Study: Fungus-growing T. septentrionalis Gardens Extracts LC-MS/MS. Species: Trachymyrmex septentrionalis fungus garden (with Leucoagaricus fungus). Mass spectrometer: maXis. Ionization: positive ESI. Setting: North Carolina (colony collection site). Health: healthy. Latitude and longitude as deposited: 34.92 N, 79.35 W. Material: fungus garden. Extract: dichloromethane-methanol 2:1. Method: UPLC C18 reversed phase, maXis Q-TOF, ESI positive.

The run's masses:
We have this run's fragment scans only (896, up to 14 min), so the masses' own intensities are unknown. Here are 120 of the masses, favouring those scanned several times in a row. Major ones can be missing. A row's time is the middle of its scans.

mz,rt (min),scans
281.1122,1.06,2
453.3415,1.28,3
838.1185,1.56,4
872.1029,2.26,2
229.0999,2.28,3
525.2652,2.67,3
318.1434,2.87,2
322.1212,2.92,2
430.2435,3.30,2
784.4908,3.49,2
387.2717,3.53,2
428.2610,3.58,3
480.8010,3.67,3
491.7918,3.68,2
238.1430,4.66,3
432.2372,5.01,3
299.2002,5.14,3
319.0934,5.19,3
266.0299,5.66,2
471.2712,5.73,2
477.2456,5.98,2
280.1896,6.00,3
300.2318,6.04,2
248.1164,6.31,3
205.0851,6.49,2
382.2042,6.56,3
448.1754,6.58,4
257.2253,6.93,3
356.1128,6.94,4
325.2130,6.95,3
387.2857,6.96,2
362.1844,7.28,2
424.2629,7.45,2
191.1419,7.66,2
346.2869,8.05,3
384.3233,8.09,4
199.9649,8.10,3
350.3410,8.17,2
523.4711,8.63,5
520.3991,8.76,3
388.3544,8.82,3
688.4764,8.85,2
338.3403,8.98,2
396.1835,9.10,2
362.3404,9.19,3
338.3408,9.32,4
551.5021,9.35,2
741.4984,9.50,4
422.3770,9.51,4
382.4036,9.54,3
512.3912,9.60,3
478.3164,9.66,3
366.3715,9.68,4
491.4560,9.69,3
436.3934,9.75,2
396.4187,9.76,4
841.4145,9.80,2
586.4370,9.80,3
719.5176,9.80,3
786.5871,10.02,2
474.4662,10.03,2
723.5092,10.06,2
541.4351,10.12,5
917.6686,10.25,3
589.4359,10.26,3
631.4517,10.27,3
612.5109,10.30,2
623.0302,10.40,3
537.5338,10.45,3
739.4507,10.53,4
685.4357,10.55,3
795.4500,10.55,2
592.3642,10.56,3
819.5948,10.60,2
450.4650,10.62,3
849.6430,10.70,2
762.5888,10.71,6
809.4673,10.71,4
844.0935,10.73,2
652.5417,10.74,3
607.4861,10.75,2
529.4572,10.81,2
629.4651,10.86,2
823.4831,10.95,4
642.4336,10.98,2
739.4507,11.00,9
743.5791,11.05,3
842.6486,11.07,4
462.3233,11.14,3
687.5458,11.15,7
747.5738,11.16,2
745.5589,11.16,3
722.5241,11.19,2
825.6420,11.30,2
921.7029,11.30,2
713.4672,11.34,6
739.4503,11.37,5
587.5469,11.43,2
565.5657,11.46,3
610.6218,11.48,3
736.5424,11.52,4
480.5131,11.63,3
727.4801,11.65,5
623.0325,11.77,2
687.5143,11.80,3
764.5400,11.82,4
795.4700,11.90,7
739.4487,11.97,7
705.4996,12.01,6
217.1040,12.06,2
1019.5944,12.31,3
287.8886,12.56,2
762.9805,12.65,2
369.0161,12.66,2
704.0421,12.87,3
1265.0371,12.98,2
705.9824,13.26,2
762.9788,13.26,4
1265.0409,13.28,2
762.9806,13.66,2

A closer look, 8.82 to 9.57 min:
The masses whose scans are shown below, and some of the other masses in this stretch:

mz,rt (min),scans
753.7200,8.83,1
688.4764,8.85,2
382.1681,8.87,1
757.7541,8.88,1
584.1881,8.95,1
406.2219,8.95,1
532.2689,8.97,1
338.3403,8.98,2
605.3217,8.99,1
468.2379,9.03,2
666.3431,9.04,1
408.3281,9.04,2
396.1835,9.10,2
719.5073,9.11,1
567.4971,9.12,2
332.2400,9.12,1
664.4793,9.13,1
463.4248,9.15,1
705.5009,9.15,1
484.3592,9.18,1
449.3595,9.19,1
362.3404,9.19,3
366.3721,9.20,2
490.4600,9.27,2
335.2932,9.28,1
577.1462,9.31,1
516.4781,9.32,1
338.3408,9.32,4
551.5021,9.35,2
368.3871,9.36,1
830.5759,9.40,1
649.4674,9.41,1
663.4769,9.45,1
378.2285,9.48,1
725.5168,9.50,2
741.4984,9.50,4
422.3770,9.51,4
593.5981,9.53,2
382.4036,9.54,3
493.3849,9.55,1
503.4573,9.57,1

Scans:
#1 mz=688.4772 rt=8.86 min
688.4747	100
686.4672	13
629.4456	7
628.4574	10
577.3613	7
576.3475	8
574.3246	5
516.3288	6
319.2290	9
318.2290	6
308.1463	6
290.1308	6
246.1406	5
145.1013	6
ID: Mass differences fit C2H4O2 to 628.4574. Low-mass fragments fit 145.1013 C11H13+. Tentative formulas, best first: C40H66NO8+ 0.31.

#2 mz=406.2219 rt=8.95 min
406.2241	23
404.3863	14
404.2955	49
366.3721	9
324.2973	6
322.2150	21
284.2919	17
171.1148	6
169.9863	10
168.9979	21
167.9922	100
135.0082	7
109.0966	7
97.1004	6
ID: Low-mass fragments fit 97.1004 C7H13+.

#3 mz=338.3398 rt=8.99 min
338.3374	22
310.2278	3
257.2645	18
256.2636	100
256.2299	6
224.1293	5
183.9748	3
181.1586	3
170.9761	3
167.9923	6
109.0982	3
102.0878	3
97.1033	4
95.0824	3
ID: Ion C22H44NO+, likely [M+H]+ of C22H43NO; structure open. A better scan would help confirm this. Estimated probability 0.78.
Fragment ions:
- 256.2636 C16H34NO+ (C6H10 lost)

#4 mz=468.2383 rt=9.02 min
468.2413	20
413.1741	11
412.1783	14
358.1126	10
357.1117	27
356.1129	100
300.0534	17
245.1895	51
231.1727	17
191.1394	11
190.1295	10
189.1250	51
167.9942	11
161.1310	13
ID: Best ion formula, uncertain: C27H34NO6+. A better scan would help confirm this. Estimated probability 0.79.
Fragment ions:
- 468.2413 C27H34NO6+ precursor
- 412.1783 C23H26NO6+ (C4H8 lost)
- 356.1129 C19H18NO6+ (C8H16 lost)
- 245.1895 C17H25O+
- 231.1727 C16H23O+

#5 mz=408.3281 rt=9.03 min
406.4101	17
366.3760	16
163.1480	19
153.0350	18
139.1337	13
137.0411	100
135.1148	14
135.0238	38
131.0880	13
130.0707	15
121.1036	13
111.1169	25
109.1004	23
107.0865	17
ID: Low-mass fragments fit 163.1480 C12H19+, 111.1169 C8H15+, 107.0865 C8H11+.

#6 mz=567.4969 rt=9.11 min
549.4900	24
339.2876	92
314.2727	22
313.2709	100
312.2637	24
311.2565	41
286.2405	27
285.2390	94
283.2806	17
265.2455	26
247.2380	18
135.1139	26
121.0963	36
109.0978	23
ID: Composition C35H67O5+; not identified further. Some main peaks are unassigned, so the spectrum may be mixed.

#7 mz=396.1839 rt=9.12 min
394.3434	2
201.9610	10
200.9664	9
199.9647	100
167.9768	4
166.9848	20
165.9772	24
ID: Ion C21H34NS3+, likely [M+H]+ of C21H33NS3; structure open. Some main peaks are unassigned, so the spectrum may be mixed.

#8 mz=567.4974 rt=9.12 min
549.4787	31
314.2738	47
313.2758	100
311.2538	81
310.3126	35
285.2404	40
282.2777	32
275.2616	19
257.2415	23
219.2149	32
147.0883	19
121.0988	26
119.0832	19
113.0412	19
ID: Best ion formula, uncertain: C35H67O5+.

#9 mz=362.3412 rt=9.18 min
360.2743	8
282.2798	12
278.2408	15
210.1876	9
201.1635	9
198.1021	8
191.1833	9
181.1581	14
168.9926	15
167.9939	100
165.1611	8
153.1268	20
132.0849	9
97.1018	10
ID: Best ion formula, uncertain: C24H44NO+. Some main peaks are unassigned, so the spectrum may be mixed.

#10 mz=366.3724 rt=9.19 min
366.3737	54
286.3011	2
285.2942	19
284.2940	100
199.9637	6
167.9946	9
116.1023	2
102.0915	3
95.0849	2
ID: Composition C24H48NO+; not identified further. A better scan would help confirm this. Estimated probability 0.91.
Fragment ions:
- 366.3737 C24H48NO+ precursor
- 284.2940 C18H38NO+ (C6H10 lost)

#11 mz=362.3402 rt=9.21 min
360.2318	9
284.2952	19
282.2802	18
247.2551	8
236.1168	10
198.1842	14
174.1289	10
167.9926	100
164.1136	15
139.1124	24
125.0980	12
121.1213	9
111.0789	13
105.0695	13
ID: Mass differences fit C6H6 to 284.2952. Low-mass fragments fit 105.0695 C8H9+.

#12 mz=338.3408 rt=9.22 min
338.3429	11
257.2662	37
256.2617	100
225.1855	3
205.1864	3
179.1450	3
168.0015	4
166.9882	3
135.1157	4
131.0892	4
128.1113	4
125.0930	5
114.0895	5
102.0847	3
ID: Ion C22H44NO+, likely [M+H]+ of C22H43NO; structure open. Estimated probability 0.81.
Fragment ions:
- 338.3429 C22H44NO+ precursor
- 256.2617 C16H34NO+ (C6H10 lost)

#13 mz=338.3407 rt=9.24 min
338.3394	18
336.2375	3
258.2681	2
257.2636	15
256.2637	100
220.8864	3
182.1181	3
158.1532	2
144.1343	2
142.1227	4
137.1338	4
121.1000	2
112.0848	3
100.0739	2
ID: [M+H]+ of C22H43NO; a weak lead is N-cyclohexylhexadecanamide, CCCCCCCCCCCCCCCC(=O)NC1CCCCC1 or something close to it. A better scan would help confirm this. Estimated probability 0.66.
Fragment ions:
- 338.3394 C22H44NO+ precursor
- 256.2637 C16H34NO+ (C6H10 lost)
- 142.1227 C8H16NO+ (C14H28 lost)
- 137.1338 C10H17+

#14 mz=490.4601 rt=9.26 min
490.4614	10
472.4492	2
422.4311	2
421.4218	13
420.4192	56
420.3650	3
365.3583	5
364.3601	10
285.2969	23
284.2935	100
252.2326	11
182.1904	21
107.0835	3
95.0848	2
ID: The ion is best explained as C32H60NO2+.
Fragment ions:
- 490.4614 C32H60NO2+ precursor
- 420.4192 C28H54NO+ (C4H6O lost)
- 364.3601 C24H46NO+ (C8H14O lost)
- 284.2935 C18H38NO+
- 252.2326 C16H30NO+
- 182.1904 C12H24N+

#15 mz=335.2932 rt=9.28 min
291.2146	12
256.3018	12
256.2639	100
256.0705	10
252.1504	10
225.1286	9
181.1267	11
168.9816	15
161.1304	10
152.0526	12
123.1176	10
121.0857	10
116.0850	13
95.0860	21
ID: Low-mass fragments fit 123.1176 C9H15+, 121.0857 C5H13O3+, 95.0860 C7H11+.

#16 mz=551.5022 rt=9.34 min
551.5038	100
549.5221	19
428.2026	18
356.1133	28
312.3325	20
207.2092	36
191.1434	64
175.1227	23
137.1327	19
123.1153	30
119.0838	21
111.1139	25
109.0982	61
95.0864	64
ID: Best ion formula, uncertain: C35H67O4+. Some main peaks are unassigned, so the spectrum may be mixed.

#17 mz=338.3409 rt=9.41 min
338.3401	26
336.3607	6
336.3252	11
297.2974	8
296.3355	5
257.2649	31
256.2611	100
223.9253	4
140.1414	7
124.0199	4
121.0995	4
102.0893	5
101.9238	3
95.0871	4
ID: Composition C22H44NO+; not identified further. A better scan would help confirm this.

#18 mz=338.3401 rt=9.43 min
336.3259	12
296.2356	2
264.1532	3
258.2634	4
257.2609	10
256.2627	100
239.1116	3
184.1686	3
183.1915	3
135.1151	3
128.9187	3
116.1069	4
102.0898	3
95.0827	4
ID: Ion C22H44NO+, likely [M+H]+ of C22H43NO; structure open. A better scan would help confirm this. Estimated probability 0.87.
Fragment ions:
- 256.2627 C16H34NO+ (C6H10 lost)
Ranked candidates for C22H43NO [M+H]+:
- N-cyclohexylhexadecanamide, CCCCCCCCCCCCCCCC(=O)NC1CCCCC1 (0.31)
- none of these (0.69)

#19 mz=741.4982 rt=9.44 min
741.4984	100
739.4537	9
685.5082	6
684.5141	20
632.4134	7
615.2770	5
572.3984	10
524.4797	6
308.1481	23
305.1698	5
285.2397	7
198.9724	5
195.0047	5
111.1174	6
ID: Low-mass fragments fit 111.1174 C8H15+.

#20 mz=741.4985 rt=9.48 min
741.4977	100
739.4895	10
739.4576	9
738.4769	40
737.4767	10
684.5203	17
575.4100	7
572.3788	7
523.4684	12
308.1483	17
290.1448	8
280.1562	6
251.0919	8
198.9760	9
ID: Unassigned.

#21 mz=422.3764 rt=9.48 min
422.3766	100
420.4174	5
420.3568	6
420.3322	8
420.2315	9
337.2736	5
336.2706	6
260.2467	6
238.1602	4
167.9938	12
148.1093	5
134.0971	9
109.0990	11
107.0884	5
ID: Best ion formula, uncertain: C30H48N+. A better scan would help confirm this.

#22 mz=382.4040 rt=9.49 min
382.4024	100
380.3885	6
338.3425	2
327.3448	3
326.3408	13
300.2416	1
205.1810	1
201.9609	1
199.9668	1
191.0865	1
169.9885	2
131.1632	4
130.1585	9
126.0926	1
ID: Composition C25H52NO+; not identified further. Estimated probability 0.92.
Fragment ions:
- 382.4024 C25H52NO+ precursor
- 338.3425 C22H44NO+ (C3H8 lost)
- 326.3408 C21H44NO+ (C4H8 lost)
- 130.1585 C8H20N+

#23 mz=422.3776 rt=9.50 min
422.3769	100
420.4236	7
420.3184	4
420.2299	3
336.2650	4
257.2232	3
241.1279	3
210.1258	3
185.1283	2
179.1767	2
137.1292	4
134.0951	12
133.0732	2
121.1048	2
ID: Best ion formula, uncertain: C30H48N+. A better scan would help confirm this.

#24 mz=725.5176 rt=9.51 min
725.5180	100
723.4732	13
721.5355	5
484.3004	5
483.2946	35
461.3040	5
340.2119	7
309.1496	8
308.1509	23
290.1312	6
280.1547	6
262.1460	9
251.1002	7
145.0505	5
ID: Unknown.

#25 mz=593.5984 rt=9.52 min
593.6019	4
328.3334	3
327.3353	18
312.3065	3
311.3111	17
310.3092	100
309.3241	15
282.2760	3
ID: Best ion formula, uncertain: C38H77N2O2+. A better scan would help confirm this. Estimated probability 0.72.
Fragment ions:
- 593.6019 C38H77N2O2+ precursor
- 327.3353 C20H43N2O+
- 310.3092 C20H40NO+
Ranked candidates for C38H76N2O2 [M+H]+:
- CCCCCCCCCCCCCCCCCC(=O)NCCNC(=O)CCCCCCCCCCCCCCCCC (0.24)
- CC(C)CCCCCCCCCCCCCCC(=O)NCCNC(=O)CCCCCCCCCCCCCCC(C)C (0.04)
- none of these (0.72)

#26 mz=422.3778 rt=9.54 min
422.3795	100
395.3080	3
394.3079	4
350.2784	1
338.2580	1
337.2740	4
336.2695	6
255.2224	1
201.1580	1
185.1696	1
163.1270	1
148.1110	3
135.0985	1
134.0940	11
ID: Best ion formula, uncertain: C30H48N+.

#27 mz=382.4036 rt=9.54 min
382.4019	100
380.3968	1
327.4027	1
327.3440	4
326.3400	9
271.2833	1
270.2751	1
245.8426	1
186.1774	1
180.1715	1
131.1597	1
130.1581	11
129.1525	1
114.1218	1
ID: Best ion formula, uncertain: C25H52NO+. A better scan would help confirm this. Estimated probability 0.70.
Fragment ions:
- 382.4019 C25H52NO+ precursor
- 326.3400 C21H44NO+ (C4H8 lost)
- 130.1581 C8H20N+

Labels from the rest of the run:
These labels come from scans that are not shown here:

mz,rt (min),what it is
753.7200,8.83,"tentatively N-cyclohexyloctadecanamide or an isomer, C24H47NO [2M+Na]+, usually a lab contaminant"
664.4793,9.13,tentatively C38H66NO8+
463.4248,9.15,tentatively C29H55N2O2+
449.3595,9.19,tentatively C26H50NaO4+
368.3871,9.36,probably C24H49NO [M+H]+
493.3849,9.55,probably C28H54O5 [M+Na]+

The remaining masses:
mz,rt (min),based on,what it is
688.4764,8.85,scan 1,unknown
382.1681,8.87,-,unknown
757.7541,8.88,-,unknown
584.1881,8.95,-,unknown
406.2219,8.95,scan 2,unknown
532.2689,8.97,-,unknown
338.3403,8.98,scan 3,probably C22H43NO [M+H]+
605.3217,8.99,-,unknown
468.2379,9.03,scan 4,tentatively C27H34NO6+
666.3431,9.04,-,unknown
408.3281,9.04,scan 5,unknown
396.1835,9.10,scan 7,probably C21H33NS3 [M+H]+ (the spectrum may be mixed)
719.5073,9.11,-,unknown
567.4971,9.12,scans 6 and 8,probably C35H67O5+ (the spectrum may be mixed)
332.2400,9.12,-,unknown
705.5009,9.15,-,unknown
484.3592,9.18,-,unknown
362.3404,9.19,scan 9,tentatively C24H44NO+ (the spectrum may be mixed)
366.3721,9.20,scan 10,probably C24H48NO+
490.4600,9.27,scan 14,C32H60NO2+
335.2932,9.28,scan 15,unknown
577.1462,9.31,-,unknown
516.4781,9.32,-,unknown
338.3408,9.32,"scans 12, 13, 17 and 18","tentatively N-cyclohexylhexadecanamide or an isomer, C22H43NO [M+H]+, usually a lab contaminant"
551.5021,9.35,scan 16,tentatively C35H67O4+ (the spectrum may be mixed)
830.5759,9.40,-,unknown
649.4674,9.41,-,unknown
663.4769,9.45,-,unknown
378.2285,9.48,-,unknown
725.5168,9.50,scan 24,unknown
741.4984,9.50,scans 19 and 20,unknown
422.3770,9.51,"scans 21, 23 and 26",tentatively C30H48N+
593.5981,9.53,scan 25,tentatively C38H77N2O2+
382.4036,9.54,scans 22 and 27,C25H52NO+
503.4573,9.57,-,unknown